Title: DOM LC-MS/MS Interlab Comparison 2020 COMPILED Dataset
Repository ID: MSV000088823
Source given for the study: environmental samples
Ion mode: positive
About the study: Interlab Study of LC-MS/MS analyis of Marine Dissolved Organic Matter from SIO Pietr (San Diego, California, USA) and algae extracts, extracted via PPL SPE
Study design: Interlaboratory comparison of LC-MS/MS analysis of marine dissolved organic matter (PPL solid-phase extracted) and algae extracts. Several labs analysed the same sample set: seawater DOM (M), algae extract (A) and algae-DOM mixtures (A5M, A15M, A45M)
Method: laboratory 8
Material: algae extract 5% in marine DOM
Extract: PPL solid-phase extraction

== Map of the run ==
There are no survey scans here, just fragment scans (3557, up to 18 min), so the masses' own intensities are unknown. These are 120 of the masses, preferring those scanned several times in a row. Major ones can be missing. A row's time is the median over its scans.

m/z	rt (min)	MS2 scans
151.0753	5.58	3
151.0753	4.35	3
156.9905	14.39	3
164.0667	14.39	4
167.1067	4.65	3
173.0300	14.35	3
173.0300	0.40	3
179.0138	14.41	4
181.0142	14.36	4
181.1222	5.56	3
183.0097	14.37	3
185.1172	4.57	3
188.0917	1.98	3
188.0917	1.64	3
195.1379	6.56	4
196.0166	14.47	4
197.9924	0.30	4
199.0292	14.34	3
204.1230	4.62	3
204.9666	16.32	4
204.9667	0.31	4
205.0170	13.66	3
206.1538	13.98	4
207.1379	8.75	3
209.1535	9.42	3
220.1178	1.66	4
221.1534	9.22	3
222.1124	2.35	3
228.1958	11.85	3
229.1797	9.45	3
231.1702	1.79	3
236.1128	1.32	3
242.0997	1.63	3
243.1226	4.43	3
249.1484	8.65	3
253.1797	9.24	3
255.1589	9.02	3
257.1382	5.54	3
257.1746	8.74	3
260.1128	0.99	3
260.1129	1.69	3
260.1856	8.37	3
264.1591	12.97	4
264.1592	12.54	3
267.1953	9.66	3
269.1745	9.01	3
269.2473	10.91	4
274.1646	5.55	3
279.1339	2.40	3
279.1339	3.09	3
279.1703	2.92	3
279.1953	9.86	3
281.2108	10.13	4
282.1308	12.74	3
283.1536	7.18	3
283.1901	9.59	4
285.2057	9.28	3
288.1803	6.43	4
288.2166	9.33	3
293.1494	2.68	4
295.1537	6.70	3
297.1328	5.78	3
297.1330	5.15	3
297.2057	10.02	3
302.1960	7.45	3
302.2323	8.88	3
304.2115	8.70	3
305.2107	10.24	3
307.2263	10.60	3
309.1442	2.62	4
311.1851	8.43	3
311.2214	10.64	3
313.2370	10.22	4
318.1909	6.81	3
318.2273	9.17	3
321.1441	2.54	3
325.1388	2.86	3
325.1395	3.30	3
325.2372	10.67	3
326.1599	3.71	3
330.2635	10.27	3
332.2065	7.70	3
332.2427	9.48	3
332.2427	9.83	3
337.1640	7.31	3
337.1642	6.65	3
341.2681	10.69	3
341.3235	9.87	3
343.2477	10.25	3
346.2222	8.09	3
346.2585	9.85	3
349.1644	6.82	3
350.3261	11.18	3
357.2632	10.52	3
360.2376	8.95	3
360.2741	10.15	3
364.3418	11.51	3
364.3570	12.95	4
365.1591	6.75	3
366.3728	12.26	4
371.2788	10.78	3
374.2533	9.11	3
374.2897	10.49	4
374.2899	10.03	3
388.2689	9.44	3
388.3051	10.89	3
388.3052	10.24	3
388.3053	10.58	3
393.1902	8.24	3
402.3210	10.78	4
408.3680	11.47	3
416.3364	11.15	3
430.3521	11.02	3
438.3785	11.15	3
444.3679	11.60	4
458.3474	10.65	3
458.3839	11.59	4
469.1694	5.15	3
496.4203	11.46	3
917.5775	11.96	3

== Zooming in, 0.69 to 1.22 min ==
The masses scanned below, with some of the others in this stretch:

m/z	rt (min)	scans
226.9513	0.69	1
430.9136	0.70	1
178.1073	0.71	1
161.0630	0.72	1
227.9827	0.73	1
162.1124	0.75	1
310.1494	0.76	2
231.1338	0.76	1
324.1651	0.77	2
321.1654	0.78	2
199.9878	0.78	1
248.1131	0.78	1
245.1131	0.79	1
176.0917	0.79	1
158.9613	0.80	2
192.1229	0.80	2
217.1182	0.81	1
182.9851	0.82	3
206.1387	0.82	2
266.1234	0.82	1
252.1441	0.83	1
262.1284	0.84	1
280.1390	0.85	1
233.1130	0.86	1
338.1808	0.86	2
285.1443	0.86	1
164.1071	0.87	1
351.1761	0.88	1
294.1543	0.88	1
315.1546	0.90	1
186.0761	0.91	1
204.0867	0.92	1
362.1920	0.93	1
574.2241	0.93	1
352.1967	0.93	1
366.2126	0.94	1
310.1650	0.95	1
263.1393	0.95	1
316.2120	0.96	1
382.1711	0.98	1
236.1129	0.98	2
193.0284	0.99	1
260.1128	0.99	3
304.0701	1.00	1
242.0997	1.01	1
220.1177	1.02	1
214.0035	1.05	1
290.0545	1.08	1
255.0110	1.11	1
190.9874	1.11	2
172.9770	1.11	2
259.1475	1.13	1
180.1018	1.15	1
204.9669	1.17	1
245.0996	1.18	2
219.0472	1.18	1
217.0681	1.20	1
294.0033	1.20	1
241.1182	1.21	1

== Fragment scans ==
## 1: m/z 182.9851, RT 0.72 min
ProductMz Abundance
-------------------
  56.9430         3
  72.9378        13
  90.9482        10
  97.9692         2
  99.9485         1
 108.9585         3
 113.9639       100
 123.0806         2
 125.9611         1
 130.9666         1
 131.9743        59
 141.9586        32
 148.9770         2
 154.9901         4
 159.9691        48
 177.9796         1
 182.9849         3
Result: Reads as inorganic or metal-containing ion. (p = 0.80)

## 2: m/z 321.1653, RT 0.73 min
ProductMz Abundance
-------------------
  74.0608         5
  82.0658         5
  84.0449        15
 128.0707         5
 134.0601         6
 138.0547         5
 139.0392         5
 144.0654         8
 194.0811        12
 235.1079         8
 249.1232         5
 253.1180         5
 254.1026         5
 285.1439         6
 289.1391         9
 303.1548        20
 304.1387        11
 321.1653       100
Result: C13H25N2O7+; most likely C13H24N2O7 as [M+H]+. No structure assigned. (p = 0.92).
Fragment ions: 74.0608 C3H8NO+ | 82.0658 C5H8N+ | 84.0449 C4H6NO+ | 128.0707 C6H10NO2+ (loss of C7H15NO5) | 134.0601 C8H8NO+ | 138.0547 C7H8NO2+ | 139.0392 C7H7O3+ | 144.0654 C6H10NO3+ (loss of C7H15NO4) | 194.0811 C10H12NO3+ | 235.1079 C12H15N2O3+ | 249.1232 C13H17N2O3+ | 253.1180 C12H17N2O4+ | 254.1026 C12H16NO5+ | 289.1391 C12H21N2O6+ (loss of CH4O) | 303.1548 C13H23N2O6+ (loss of H2O) | 304.1387 C13H22NO7+ (loss of NH3) | 321.1653 C13H25N2O7+ precursor

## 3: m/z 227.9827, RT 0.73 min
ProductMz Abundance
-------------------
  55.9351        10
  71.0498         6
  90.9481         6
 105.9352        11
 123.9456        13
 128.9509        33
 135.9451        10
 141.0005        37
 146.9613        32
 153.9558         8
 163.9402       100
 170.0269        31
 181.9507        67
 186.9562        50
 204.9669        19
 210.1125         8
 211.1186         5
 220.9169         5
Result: Reads as inorganic or metal-containing ion. (p = 0.80)

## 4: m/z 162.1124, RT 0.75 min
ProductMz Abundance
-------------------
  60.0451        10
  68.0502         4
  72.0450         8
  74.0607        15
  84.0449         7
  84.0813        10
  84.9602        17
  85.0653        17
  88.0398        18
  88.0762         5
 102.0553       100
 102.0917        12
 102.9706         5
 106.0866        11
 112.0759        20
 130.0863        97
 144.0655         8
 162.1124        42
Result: Composition C7H16NO3+; not identified further. (p = 1.00).
Fragment ions: 60.0451 C2H6NO+ (loss of C5H10O2) | 68.0502 C4H6N+ | 72.0450 C3H6NO+ (loss of C4H10O2) | 74.0607 C3H8NO+ (loss of C4H8O2) | 84.0449 C4H6NO+ | 84.0813 C5H10N+ (loss of C2H6O3) | 85.0653 C5H9O+ (loss of C2H7NO2) | 88.0398 C3H6NO2+ (loss of C4H10O) | 88.0762 C4H10NO+ (loss of C3H6O2) | 102.0553 C4H8NO2+ (loss of C3H8O) | 102.0917 C5H12NO+ (loss of C2H4O2) | 106.0866 C4H12NO2+ (loss of C3H4O) | 112.0759 C6H10NO+ | 130.0863 C6H12NO2+ (loss of CH4O) | 162.1124 C7H16NO3+ precursor

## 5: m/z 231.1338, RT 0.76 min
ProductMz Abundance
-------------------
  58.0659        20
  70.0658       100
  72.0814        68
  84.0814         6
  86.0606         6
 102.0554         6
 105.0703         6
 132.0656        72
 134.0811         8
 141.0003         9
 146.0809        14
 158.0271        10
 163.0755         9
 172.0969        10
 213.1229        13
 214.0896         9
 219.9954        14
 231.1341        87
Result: C10H19N2O4+; most likely C10H18N2O4 as [M+H]+. No structure assigned. (p = 0.92).
Possible structures for C10H18N2O4 [M+H]+ (probability): VHP dipeptide, CC(C)C(N)C(=O)N1CC(O)CC1C(=O)O: 0.07 | CC(CO)C(NC(=O)C1CCCN1)C(=O)O (in silico): 0.04 | not listed: 0.89
Fragment ions: 58.0659 C3H8N+ (loss of C7H11NO4) | 70.0658 C4H8N+ (loss of C6H11NO4) | 72.0814 C4H10N+ (loss of C6H9NO4) | 84.0814 C5H10N+ (loss of C5H9NO4) | 86.0606 C4H8NO+ (loss of C6H11NO3) | 102.0554 C4H8NO2+ (loss of C6H11NO2) | 105.0703 C8H9+ | 132.0656 C5H10NO3+ (loss of C5H9NO) | 134.0811 C5H12NO3+ (loss of C5H7NO) | 146.0809 C6H12NO3+ (loss of C4H7NO) | 172.0969 C8H14NO3+ (loss of C2H5NO) | 213.1229 C10H17N2O3+ (loss of H2O) | 231.1341 C10H19N2O4+ precursor

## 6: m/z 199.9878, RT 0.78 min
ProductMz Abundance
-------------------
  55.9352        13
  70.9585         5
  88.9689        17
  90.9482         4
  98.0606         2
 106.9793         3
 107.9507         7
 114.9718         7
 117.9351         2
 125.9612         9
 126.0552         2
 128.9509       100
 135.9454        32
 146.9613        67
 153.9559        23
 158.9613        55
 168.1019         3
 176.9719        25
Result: Reads as inorganic or metal-containing ion. (p = 0.80)

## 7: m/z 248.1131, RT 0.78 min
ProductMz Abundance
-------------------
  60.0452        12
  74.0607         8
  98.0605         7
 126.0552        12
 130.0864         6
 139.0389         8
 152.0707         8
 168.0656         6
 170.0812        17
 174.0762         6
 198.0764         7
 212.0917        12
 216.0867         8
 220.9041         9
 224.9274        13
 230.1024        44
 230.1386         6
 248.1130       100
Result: Composition C10H18NO6+; not identified further. (p = 0.99).
Fragment ions: 60.0452 C2H6NO+ (loss of C8H12O5) | 74.0607 C3H8NO+ (loss of C7H10O5) | 98.0605 C5H8NO+ (loss of C5H10O5) | 126.0552 C6H8NO2+ (loss of C4H10O4) | 130.0864 C6H12NO2+ (loss of C4H6O4) | 139.0389 C7H7O3+ | 152.0707 C8H10NO2+ | 168.0656 C8H10NO3+ | 170.0812 C8H12NO3+ (loss of C2H6O3) | 174.0762 C7H12NO4+ (loss of C3H6O2) | 198.0764 C9H12NO4+ | 212.0917 C10H14NO4+ (loss of 2 H2O) | 216.0867 C9H14NO5+ (loss of CH4O) | 230.1024 C10H16NO5+ (loss of H2O) | 248.1130 C10H18NO6+ precursor

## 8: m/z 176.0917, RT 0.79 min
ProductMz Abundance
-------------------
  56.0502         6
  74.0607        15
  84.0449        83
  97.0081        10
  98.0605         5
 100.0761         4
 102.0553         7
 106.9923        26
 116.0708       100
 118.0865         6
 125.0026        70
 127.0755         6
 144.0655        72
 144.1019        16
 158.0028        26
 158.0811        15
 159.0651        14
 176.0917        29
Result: Composition C7H14NO4+; not identified further. (p = 1.00).
Fragment ions: 56.0502 C3H6N+ (loss of C4H8O4) | 74.0607 C3H8NO+ (loss of C4H6O3) | 84.0449 C4H6NO+ (loss of C3H8O3) | 98.0605 C5H8NO+ (loss of C2H6O3) | 102.0553 C4H8NO2+ (loss of C3H6O2) | 116.0708 C5H10NO2+ (loss of C2H4O2) | 118.0865 C5H12NO2+ (loss of C2H2O2) | 144.0655 C6H10NO3+ (loss of CH4O) | 158.0811 C7H12NO3+ (loss of H2O) | 159.0651 C7H11O4+ (loss of NH3) | 176.0917 C7H14NO4+ precursor

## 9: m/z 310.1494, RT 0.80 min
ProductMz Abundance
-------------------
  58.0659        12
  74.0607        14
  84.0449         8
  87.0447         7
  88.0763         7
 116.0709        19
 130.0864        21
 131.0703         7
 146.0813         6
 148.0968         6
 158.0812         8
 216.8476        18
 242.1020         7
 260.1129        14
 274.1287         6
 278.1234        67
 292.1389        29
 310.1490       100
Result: Composition C12H24NO8+; not identified further. (p = 1.00).
Fragment ions: 58.0659 C3H8N+ | 74.0607 C3H8NO+ | 84.0449 C4H6NO+ | 87.0447 C4H7O2+ | 88.0763 C4H10NO+ | 116.0709 C5H10NO2+ (loss of C7H14O6) | 130.0864 C6H12NO2+ (loss of C6H12O6) | 131.0703 C6H11O3+ (loss of C6H13NO5) | 146.0813 C6H12NO3+ (loss of C6H12O5) | 148.0968 C6H14NO3+ (loss of C6H10O5) | 158.0812 C7H12NO3+ (loss of C5H12O5) | 242.1020 C11H16NO5+ | 260.1129 C11H18NO6+ | 274.1287 C12H20NO6+ (loss of 2 H2O) | 278.1234 C11H20NO7+ (loss of CH4O) | 292.1389 C12H22NO7+ (loss of H2O) | 310.1490 C12H24NO8+ precursor

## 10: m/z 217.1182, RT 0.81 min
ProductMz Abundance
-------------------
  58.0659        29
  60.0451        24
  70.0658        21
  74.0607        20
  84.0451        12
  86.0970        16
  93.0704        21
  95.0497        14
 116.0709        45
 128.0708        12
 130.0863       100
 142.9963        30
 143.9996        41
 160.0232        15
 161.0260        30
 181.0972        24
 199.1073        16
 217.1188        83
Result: C9H17N2O4+; most likely C9H16N2O4 as [M+H]+. No structure assigned. (p = 0.83).
Possible structures for C9H16N2O4 [M+H]+ (probability): prolylthreonine, CC(O)C(NC(=O)C1CCCN1)C(=O)O: 0.15 | H-thr-pro-oh, CC(O)C(N)C(=O)N1CCCC1C(=O)O: 0.03 | 2,5-Bis(acetylamino)pentanoic acid, CC(=O)NCCCC(NC(C)=O)C(=O)O: 0.03 | not listed: 0.79
Fragment ions: 58.0659 C3H8N+ (loss of C6H9NO4) | 60.0451 C2H6NO+ (loss of C7H11NO3) | 70.0658 C4H8N+ (loss of C5H9NO4) | 74.0607 C3H8NO+ (loss of C6H9NO3) | 84.0451 C4H6NO+ (loss of C5H11NO3) | 86.0970 C5H12N+ (loss of C4H5NO4) | 93.0704 C7H9+ (loss of C2H8N2O4) | 95.0497 C6H7O+ (loss of C3H10N2O3) | 116.0709 C5H10NO2+ (loss of C4H7NO2) | 128.0708 C6H10NO2+ (loss of C3H7NO2) | 130.0863 C6H12NO2+ (loss of C3H5NO2) | 181.0972 C9H13N2O2+ (loss of 2 H2O) | 199.1073 C9H15N2O3+ (loss of H2O) | 217.1188 C9H17N2O4+ precursor

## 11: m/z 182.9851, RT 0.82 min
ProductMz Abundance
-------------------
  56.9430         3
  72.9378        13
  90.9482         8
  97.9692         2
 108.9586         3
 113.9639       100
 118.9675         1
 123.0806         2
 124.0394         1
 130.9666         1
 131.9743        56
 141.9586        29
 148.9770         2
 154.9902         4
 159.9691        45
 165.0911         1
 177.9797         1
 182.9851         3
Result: Reads as inorganic or metal-containing ion. (p = 0.80)

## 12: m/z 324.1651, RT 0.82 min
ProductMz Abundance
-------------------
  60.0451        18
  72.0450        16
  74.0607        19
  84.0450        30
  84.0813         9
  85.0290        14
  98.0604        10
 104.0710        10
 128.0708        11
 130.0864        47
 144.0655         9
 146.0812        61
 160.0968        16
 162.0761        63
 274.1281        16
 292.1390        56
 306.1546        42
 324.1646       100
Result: Composition C13H26NO8+; not identified further. (p = 0.99).
Fragment ions: 60.0451 C2H6NO+ | 72.0450 C3H6NO+ | 74.0607 C3H8NO+ | 84.0450 C4H6NO+ | 84.0813 C5H10N+ | 85.0290 C4H5O2+ | 98.0604 C5H8NO+ | 104.0710 C4H10NO2+ | 128.0708 C6H10NO2+ (loss of C7H16O6) | 130.0864 C6H12NO2+ (loss of C7H14O6) | 144.0655 C6H10NO3+ (loss of C7H16O5) | 146.0812 C6H12NO3+ (loss of C7H14O5) | 160.0968 C7H14NO3+ (loss of C6H12O5) | 162.0761 C6H12NO4+ (loss of C7H14O4) | 292.1390 C12H22NO7+ (loss of CH4O) | 306.1546 C13H24NO7+ (loss of H2O) | 324.1646 C13H26NO8+ precursor

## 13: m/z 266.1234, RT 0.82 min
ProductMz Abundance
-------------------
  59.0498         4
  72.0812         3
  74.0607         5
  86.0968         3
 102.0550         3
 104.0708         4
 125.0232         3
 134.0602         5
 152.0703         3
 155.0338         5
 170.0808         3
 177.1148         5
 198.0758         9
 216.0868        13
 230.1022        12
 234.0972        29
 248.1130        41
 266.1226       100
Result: C10H20NO7+; most likely C10H19NO7 as [M+H]+. No structure assigned. (p = 0.81).
Fragment ions: 59.0498 C3H7O+ | 72.0812 C4H10N+ (loss of C6H10O7) | 74.0607 C3H8NO+ (loss of C7H12O6) | 86.0968 C5H12N+ (loss of C5H8O7) | 102.0550 C4H8NO2+ (loss of C6H12O5) | 104.0708 C4H10NO2+ (loss of C6H10O5) | 125.0232 C6H5O3+ | 134.0602 C8H8NO+ | 152.0703 C8H10NO2+ | 155.0338 C7H7O4+ | 170.0808 C8H12NO3+ | 198.0758 C9H12NO4+ | 216.0868 C9H14NO5+ | 230.1022 C10H16NO5+ (loss of 2 H2O) | 234.0972 C9H16NO6+ (loss of CH4O) | 248.1130 C10H18NO6+ (loss of H2O) | 266.1226 C10H20NO7+ precursor

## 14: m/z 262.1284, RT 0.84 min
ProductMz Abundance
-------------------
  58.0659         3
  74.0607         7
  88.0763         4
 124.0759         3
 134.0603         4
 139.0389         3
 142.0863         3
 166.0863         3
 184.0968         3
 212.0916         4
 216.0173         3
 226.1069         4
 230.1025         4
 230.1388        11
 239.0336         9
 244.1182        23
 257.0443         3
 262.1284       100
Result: [M+H]+ of C11H19NO6; probably Mycosporine serinol, COC1=C(NC(CO)CO)CC(O)(CO)CC1=O or a near isomer. (p = 0.70).
Possible structures for C11H19NO6 [M+H]+ (probability): Mycosporine serinol, COC1=C(NC(CO)CO)CC(O)(CO)CC1=O: 0.16 | not listed: 0.84
Fragment ions: 58.0659 C3H8N+ | 74.0607 C3H8NO+ (loss of C8H12O5) | 88.0763 C4H10NO+ (loss of C7H10O5) | 124.0759 C7H10NO+ (loss of C4H10O5) | 134.0603 C8H8NO+ | 139.0389 C7H7O3+ | 142.0863 C7H12NO2+ (loss of C4H8O4) | 166.0863 C9H12NO2+ | 184.0968 C9H14NO3+ (loss of C2H6O3) | 212.0916 C10H14NO4+ | 230.1025 C10H16NO5+ (loss of CH4O) | 244.1182 C11H18NO5+ (loss of H2O) | 262.1284 C11H20NO6+ precursor

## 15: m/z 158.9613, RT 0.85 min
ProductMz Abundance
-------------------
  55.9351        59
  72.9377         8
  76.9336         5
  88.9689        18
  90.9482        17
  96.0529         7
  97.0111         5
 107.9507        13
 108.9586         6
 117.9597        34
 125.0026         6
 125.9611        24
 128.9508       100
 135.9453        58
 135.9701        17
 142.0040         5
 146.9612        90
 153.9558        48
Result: Reads as salt cluster ion. (p = 0.80)

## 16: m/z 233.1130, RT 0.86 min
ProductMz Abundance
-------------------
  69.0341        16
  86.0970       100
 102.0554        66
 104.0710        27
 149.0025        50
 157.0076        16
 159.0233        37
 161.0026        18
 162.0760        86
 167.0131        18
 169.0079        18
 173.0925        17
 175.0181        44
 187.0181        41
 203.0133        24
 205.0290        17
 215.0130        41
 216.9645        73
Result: C9H17N2O5+; most likely C9H16N2O5 as [M+H]+. No structure assigned.

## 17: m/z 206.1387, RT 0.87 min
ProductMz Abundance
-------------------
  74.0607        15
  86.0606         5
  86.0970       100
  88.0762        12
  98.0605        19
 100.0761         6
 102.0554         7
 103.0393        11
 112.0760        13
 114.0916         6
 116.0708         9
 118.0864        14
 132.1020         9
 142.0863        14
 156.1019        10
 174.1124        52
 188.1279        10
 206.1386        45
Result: Composition C9H20NO4+; not identified further. (p = 1.00).
Fragment ions: 74.0607 C3H8NO+ (loss of C6H12O3) | 86.0606 C4H8NO+ (loss of C5H12O3) | 86.0970 C5H12N+ (loss of C4H8O4) | 88.0762 C4H10NO+ (loss of C5H10O3) | 98.0605 C5H8NO+ | 100.0761 C5H10NO+ (loss of C4H10O3) | 102.0554 C4H8NO2+ (loss of C5H12O2) | 103.0393 C4H7O3+ (loss of C5H13NO) | 112.0760 C6H10NO+ | 114.0916 C6H12NO+ (loss of C3H8O3) | 116.0708 C5H10NO2+ (loss of C4H10O2) | 118.0864 C5H12NO2+ (loss of C4H8O2) | 132.1020 C6H14NO2+ (loss of C3H6O2) | 142.0863 C7H12NO2+ | 156.1019 C8H14NO2+ | 174.1124 C8H16NO3+ (loss of CH4O) | 188.1279 C9H18NO3+ (loss of H2O) | 206.1386 C9H20NO4+ precursor

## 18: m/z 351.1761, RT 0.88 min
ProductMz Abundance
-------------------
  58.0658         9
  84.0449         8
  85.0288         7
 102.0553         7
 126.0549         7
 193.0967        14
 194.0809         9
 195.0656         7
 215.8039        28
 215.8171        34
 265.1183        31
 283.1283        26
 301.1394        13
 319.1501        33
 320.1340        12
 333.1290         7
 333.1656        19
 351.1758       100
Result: Best ion formula, uncertain: C14H27N2O8+. (p = 0.57).
Possible structures for C14H26N2O8 [M+H]+ (probability): COC1OC(CN)C(NC2C=C(CO)C(O)C(O)C2O)C(O)C1O: 0.20 | not listed: 0.80
Fragment ions: 58.0658 C3H8N+ | 84.0449 C4H6NO+ | 85.0288 C4H5O2+ | 102.0553 C4H8NO2+ | 126.0549 C6H8NO2+ | 193.0967 C10H13N2O2+ | 265.1183 C13H17N2O4+ | 301.1394 C13H21N2O6+ | 319.1501 C13H23N2O7+ (loss of CH4O) | 320.1340 C13H22NO8+ (loss of CH5N) | 333.1656 C14H25N2O7+ (loss of H2O) | 351.1758 C14H27N2O8+ precursor

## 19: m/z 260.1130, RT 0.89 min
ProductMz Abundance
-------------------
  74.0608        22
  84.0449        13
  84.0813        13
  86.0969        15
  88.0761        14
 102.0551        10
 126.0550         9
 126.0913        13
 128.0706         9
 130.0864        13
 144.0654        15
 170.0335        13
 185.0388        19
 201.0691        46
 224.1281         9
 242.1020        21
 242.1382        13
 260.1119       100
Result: Best ion formula, uncertain: C11H18NO6+. (p = 0.57).
Possible structures for C11H17NO6 [M+H]+ (probability): C#CCCC(=O)NC(C=O)C(O)C(O)C(O)CO: 0.17 | not listed: 0.83
Fragment ions: 74.0608 C3H8NO+ (loss of C8H10O5) | 84.0449 C4H6NO+ (loss of C7H12O5) | 84.0813 C5H10N+ (loss of C6H8O6) | 86.0969 C5H12N+ (loss of C6H6O6) | 88.0761 C4H10NO+ (loss of C7H8O5) | 102.0551 C4H8NO2+ (loss of C7H10O4) | 126.0550 C6H8NO2+ (loss of C5H10O4) | 126.0913 C7H12NO+ (loss of C4H6O5) | 128.0706 C6H10NO2+ (loss of C5H8O4) | 130.0864 C6H12NO2+ (loss of C5H6O4) | 144.0654 C6H10NO3+ (loss of C5H8O3) | 242.1020 C11H16NO5+ (loss of H2O) | 260.1119 C11H18NO6+ precursor

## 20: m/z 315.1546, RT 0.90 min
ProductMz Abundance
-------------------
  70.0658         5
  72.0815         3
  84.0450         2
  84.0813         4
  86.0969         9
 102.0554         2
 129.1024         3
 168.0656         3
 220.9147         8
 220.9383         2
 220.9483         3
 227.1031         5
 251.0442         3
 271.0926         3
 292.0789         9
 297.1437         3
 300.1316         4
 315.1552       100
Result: By mass alone: 168.0656 C8H10NO3+, 129.1024 C6H13N2O+, 102.0554 C4H8NO2+, 86.0969 C5H12N+, 84.0813 C5H10N+, 84.0450 C4H6NO+, 72.0815 C4H10N+, 70.0658 C4H8N+. No confident formula. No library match.

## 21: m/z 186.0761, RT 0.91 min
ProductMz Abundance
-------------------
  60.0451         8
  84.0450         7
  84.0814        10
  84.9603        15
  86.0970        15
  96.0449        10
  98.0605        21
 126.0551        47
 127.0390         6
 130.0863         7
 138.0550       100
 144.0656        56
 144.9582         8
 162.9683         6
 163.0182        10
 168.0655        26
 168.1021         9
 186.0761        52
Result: Composition C8H12NO4+; not identified further. Possibly formed in the source. (p = 1.00).
Fragment ions: 60.0451 C2H6NO+ (loss of C6H6O3) | 84.0450 C4H6NO+ (loss of C4H6O3) | 84.0814 C5H10N+ (loss of C3H2O4) | 86.0970 C5H12N+ (loss of C3O4) | 96.0449 C5H6NO+ (loss of C3H6O3) | 98.0605 C5H8NO+ (loss of C3H4O3) | 126.0551 C6H8NO2+ (loss of C2H4O2) | 127.0390 C6H7O3+ (loss of C2H5NO) | 130.0863 C6H12NO2+ (loss of C2O2) | 138.0550 C7H8NO2+ (loss of CH4O2) | 144.0656 C6H10NO3+ (loss of C2H2O) | 168.0655 C8H10NO3+ (loss of H2O) | 186.0761 C8H12NO4+ precursor

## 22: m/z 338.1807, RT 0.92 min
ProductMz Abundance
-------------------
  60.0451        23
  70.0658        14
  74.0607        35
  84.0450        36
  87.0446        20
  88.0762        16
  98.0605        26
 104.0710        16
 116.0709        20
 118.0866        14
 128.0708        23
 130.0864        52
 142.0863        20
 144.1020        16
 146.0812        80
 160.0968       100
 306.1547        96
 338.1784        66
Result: Composition C14H28NO8+; not identified further. (p = 0.99). Likely class: Organooxygen compounds.
Fragment ions: 60.0451 C2H6NO+ | 70.0658 C4H8N+ | 74.0607 C3H8NO+ | 84.0450 C4H6NO+ | 87.0446 C4H7O2+ | 88.0762 C4H10NO+ | 98.0605 C5H8NO+ | 104.0710 C4H10NO2+ | 116.0709 C5H10NO2+ | 118.0866 C5H12NO2+ | 128.0708 C6H10NO2+ | 130.0864 C6H12NO2+ | 142.0863 C7H12NO2+ (loss of C7H16O6) | 144.1020 C7H14NO2+ (loss of C7H14O6) | 146.0812 C6H12NO3+ (loss of C8H16O5) | 160.0968 C7H14NO3+ (loss of C7H14O5) | 306.1547 C13H24NO7+ (loss of CH4O) | 338.1784 C14H28NO8+ precursor

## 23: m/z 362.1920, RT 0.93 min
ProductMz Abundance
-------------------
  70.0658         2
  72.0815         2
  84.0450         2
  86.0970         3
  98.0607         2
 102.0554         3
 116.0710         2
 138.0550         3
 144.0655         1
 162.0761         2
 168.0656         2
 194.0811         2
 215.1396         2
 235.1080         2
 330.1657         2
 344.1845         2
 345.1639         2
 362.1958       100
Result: Precursor loses CH4O to 330.1657. By mass alone: 168.0656 C8H10NO3+, 144.0655 C6H10NO3+, 138.0550 C7H8NO2+, 116.0710 C5H10NO2+, 102.0554 C4H8NO2+, 98.0607 C5H8NO+, 86.0970 C5H12N+, 84.0450 C4H6NO+, 72.0815 C4H10N+, 70.0658 C4H8N+. No confident formula. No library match.

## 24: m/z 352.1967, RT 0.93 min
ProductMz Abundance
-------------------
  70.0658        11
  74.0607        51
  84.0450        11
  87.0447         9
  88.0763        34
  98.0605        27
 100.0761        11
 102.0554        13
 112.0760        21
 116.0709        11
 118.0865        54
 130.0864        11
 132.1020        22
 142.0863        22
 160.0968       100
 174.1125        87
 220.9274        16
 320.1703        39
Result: C15H30NO8+; most likely C15H29NO8 as [M+H]+. No structure assigned. (p = 0.97).
Fragment ions: 70.0658 C4H8N+ | 74.0607 C3H8NO+ | 84.0450 C4H6NO+ | 87.0447 C4H7O2+ | 88.0763 C4H10NO+ | 98.0605 C5H8NO+ | 100.0761 C5H10NO+ | 102.0554 C4H8NO2+ | 112.0760 C6H10NO+ | 116.0709 C5H10NO2+ | 118.0865 C5H12NO2+ | 130.0864 C6H12NO2+ | 132.1020 C6H14NO2+ | 142.0863 C7H12NO2+ | 160.0968 C7H14NO3+ (loss of C8H16O5) | 174.1125 C8H16NO3+ (loss of C7H14O5) | 320.1703 C14H26NO7+ (loss of CH4O)

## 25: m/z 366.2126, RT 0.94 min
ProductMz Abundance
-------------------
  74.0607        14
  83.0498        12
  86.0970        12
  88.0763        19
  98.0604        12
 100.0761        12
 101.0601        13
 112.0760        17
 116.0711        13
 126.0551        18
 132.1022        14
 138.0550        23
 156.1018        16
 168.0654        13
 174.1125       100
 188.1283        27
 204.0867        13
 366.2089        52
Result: C16H32NO8+; most likely C16H31NO8 as [M+H]+. No structure assigned. (p = 0.95).
Fragment ions: 74.0607 C3H8NO+ | 83.0498 C5H7O+ | 86.0970 C5H12N+ | 88.0763 C4H10NO+ | 98.0604 C5H8NO+ | 100.0761 C5H10NO+ | 101.0601 C5H9O2+ | 112.0760 C6H10NO+ | 116.0711 C5H10NO2+ | 126.0551 C6H8NO2+ | 132.1022 C6H14NO2+ | 138.0550 C7H8NO2+ | 156.1018 C8H14NO2+ | 168.0654 C8H10NO3+ | 174.1125 C8H16NO3+ (loss of C8H16O5) | 188.1283 C9H18NO3+ (loss of C7H14O5) | 204.0867 C8H14NO5+ (loss of C8H18O3) | 366.2089 C16H32NO8+ precursor

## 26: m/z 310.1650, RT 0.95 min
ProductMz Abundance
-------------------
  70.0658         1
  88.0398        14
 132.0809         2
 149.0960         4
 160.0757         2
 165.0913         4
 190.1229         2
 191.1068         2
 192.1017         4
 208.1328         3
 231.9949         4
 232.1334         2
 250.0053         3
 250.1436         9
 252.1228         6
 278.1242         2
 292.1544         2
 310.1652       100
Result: Composition C16H24NO5+; not identified further. (p = 0.97).
Fragment ions: 70.0658 C4H8N+ | 88.0398 C3H6NO2+ | 132.0809 C9H10N+ (loss of C7H14O5) | 149.0960 C10H13O+ (loss of C6H11NO4) | 160.0757 C10H10NO+ (loss of C6H14O4) | 165.0913 C10H13O2+ (loss of C6H11NO3) | 190.1229 C12H16NO+ (loss of C4H8O4) | 191.1068 C12H15O2+ (loss of C4H9NO3) | 192.1017 C11H14NO2+ (loss of C5H10O3) | 208.1328 C12H18NO2+ (loss of C4H6O3) | 232.1334 C14H18NO2+ (loss of C2H6O3) | 250.1436 C14H20NO3+ (loss of C2H4O2) | 252.1228 C13H18NO4+ (loss of C3H6O) | 292.1544 C16H22NO4+ (loss of H2O) | 310.1652 C16H24NO5+ precursor

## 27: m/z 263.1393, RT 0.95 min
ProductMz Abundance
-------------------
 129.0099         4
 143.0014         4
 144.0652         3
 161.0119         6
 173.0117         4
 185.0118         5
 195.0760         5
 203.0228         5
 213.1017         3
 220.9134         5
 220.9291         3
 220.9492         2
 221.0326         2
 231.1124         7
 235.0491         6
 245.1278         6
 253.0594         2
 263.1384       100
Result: Best ion formula, uncertain: C14H19N2O3+. The call may need more than this one scan.

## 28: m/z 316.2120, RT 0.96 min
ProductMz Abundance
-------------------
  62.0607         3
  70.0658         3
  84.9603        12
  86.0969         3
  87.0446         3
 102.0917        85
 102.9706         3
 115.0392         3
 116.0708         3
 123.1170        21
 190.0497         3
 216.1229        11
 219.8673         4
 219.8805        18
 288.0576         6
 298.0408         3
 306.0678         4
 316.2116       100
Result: C16H30NO5+; most likely C16H29NO5 as [M+H]+. No structure assigned. (p = 0.91). Likely class: Fatty Acyls.
Possible structures for C16H29NO5 [M+H]+ (probability): COC(=O)CCC(=O)OCCN1C(C)(C)CC(O)CC1(C)C: 0.07 | CC1(C)CC(OC(=O)CCCC(=O)O)CC(C)(C)N1CCO (in silico): 0.04 | COC(=O)CCC(=O)OC1CC(C)(C)N(CCO)C(C)(C)C1 (in silico): 0.04 | not listed: 0.85
Fragment ions: 102.0917 C5H12NO+ | 123.1170 C9H15+ (loss of C7H15NO5) | 216.1229 C10H18NO4+ (loss of C6H12O) | 316.2116 C16H30NO5+ precursor

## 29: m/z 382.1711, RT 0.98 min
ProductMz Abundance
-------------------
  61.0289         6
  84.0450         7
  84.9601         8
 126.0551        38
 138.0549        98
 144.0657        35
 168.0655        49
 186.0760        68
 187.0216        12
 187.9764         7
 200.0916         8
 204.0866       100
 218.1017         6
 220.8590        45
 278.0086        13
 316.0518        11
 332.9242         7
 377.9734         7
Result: C15H28NO10+; most likely C15H27NO10 as [M+H]+. No structure assigned. (p = 0.93). Likely class: Organooxygen compounds.
Possible structures for C15H27NO10 [M+H]+ (probability): alpha-Fucp-(1->3)-GlcpNAcOMe, COC1OC(CO)C(O)C(OC2OC(C)C(O)C(O)C2O)C1NC(C)=O: 0.13 | COC1OC(CO)C(OC2OC(C)C(O)C(O)C2O)C(O)C1NC(C)=O: 0.04 | COC1OC(COC2OC(C)C(O)C(O)C2O)C(O)C(O)C1NC(C)=O: 0.03 | not listed: 0.80
Fragment ions: 61.0289 C2H5O2+ | 84.0450 C4H6NO+ | 126.0551 C6H8NO2+ | 138.0549 C7H8NO2+ | 144.0657 C6H10NO3+ | 168.0655 C8H10NO3+ | 186.0760 C8H12NO4+ (loss of C7H16O6) | 200.0916 C9H14NO4+ (loss of C6H14O6) | 204.0866 C8H14NO5+ (loss of C7H14O5)

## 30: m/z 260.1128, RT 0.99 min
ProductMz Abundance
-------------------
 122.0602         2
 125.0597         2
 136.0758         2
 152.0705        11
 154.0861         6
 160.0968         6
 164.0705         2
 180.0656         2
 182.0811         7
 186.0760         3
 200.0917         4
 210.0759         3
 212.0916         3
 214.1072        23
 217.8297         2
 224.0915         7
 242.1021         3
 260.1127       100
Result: C11H18NO6+; most likely C11H17NO6 as [M+H]+. No structure assigned. (p = 0.97).
Fragment ions: 122.0602 C7H8NO+ (loss of C4H10O5) | 125.0597 C7H9O2+ (loss of C4H9NO4) | 136.0758 C8H10NO+ (loss of C3H8O5) | 152.0705 C8H10NO2+ (loss of C3H8O4) | 154.0861 C8H12NO2+ (loss of C3H6O4) | 160.0968 C7H14NO3+ (loss of C4H4O3) | 164.0705 C9H10NO2+ | 180.0656 C9H10NO3+ | 182.0811 C9H12NO3+ (loss of C2H6O3) | 186.0760 C8H12NO4+ (loss of C3H6O2) | 200.0917 C9H14NO4+ (loss of C2H4O2) | 210.0759 C10H12NO4+ | 212.0916 C10H14NO4+ (loss of CH4O2) | 214.1072 C10H16NO4+ (loss of CH2O2) | 224.0915 C11H14NO4+ (loss of 2 H2O) | 242.1021 C11H16NO5+ (loss of H2O) | 260.1127 C11H18NO6+ precursor

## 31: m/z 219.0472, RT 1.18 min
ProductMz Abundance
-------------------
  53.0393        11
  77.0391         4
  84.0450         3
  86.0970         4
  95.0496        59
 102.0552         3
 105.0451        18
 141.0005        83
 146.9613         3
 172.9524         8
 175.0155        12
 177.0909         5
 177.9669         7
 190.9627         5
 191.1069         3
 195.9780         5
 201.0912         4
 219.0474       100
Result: Diphenylsulfone, O=S(=O)(c1ccccc1)c1ccccc1 or a close isomer (C12H10O2S, [M+H]+). (p = 0.95).
Possible structures for C12H10O2S [M+H]+ (probability): Diphenylsulfone, O=S(=O)(c1ccccc1)c1ccccc1: 0.46 | not listed: 0.54
Fragment ions: 53.0393 C4H5+ (loss of C8H6O2S) | 77.0391 C6H5+ (loss of C6H6O2S) | 95.0496 C6H7O+ (loss of C6H4OS) | 141.0005 C6H5O2S+ (loss of C6H6) | 219.0474 C12H11O2S+ precursor

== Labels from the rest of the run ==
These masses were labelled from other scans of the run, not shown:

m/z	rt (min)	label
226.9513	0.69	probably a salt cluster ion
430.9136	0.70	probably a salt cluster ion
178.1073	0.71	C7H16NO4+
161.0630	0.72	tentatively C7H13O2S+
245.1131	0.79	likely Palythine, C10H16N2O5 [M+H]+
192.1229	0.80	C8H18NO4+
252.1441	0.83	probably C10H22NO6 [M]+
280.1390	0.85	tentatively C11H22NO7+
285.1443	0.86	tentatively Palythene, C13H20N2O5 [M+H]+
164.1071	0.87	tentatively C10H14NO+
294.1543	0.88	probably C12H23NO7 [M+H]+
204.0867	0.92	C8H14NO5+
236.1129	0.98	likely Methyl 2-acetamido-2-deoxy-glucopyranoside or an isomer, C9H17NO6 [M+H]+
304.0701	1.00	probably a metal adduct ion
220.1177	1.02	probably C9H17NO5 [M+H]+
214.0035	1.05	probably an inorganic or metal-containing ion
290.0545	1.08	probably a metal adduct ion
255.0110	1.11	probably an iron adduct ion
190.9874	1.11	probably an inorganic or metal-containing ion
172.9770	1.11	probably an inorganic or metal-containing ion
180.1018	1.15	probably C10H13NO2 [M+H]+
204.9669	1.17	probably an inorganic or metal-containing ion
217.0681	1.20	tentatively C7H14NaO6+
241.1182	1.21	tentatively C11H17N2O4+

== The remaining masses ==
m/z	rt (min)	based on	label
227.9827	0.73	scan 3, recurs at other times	probably an inorganic or metal-containing ion (perhaps background, or a peak's tail)
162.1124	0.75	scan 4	C7H16NO3+
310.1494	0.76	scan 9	C12H24NO8+
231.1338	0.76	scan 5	probably C10H18N2O4 [M+H]+
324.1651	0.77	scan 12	C13H26NO8+
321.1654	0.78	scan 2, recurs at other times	probably C13H24N2O7 [M+H]+ (perhaps background, or a peak's tail)
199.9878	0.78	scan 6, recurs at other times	probably an inorganic or metal-containing ion (perhaps background, or a peak's tail)
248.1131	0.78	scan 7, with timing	probably [M+H-H2O]+ of the molecule that gives 266.1234 (C10H19NO7)
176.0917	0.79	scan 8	C7H14NO4+
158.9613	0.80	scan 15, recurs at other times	probably a salt cluster ion (perhaps background, or a peak's tail)
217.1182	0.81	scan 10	probably C9H16N2O4 [M+H]+
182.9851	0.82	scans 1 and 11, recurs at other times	probably an inorganic or metal-containing ion (perhaps background, or a peak's tail)
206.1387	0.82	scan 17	C9H20NO4+
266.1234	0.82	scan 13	probably C10H19NO7 [M+H]+
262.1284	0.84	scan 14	likely Mycosporine serinol or an isomer, C11H19NO6 [M+H]+
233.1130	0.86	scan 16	probably C9H16N2O5 [M+H]+
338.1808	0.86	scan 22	C14H28NO8+
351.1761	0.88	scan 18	tentatively C14H27N2O8+
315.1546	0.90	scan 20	not assigned
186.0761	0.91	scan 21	C8H12NO4+
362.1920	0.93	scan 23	not assigned
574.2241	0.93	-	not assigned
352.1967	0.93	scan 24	probably C15H29NO8 [M+H]+
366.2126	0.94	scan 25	probably C16H31NO8 [M+H]+
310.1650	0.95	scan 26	C16H24NO5+
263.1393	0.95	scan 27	tentatively C14H19N2O3+
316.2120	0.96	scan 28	probably C16H29NO5 [M+H]+
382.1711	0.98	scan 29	probably C15H27NO10 [M+H]+
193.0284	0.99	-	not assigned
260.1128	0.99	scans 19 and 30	probably C11H17NO6 [M+H]+
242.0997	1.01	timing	probably [M+Na]+ of the molecule that gives 220.1177 (C9H17NO5)
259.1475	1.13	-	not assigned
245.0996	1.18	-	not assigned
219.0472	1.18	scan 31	Diphenylsulfone or an isomer, C12H10O2S [M+H]+, usually a lab contaminant
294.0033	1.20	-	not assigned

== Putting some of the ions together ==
- At 0.82 min, 2 masses probably come from one molecule, C10H19NO7: 266.1234 [M+H]+ and 248.1131 [M+H-H2O]+.
- At 1.02 min, 2 masses probably come from one molecule, C9H17NO5: 220.1177 [M+H]+ and 242.0997 [M+Na]+.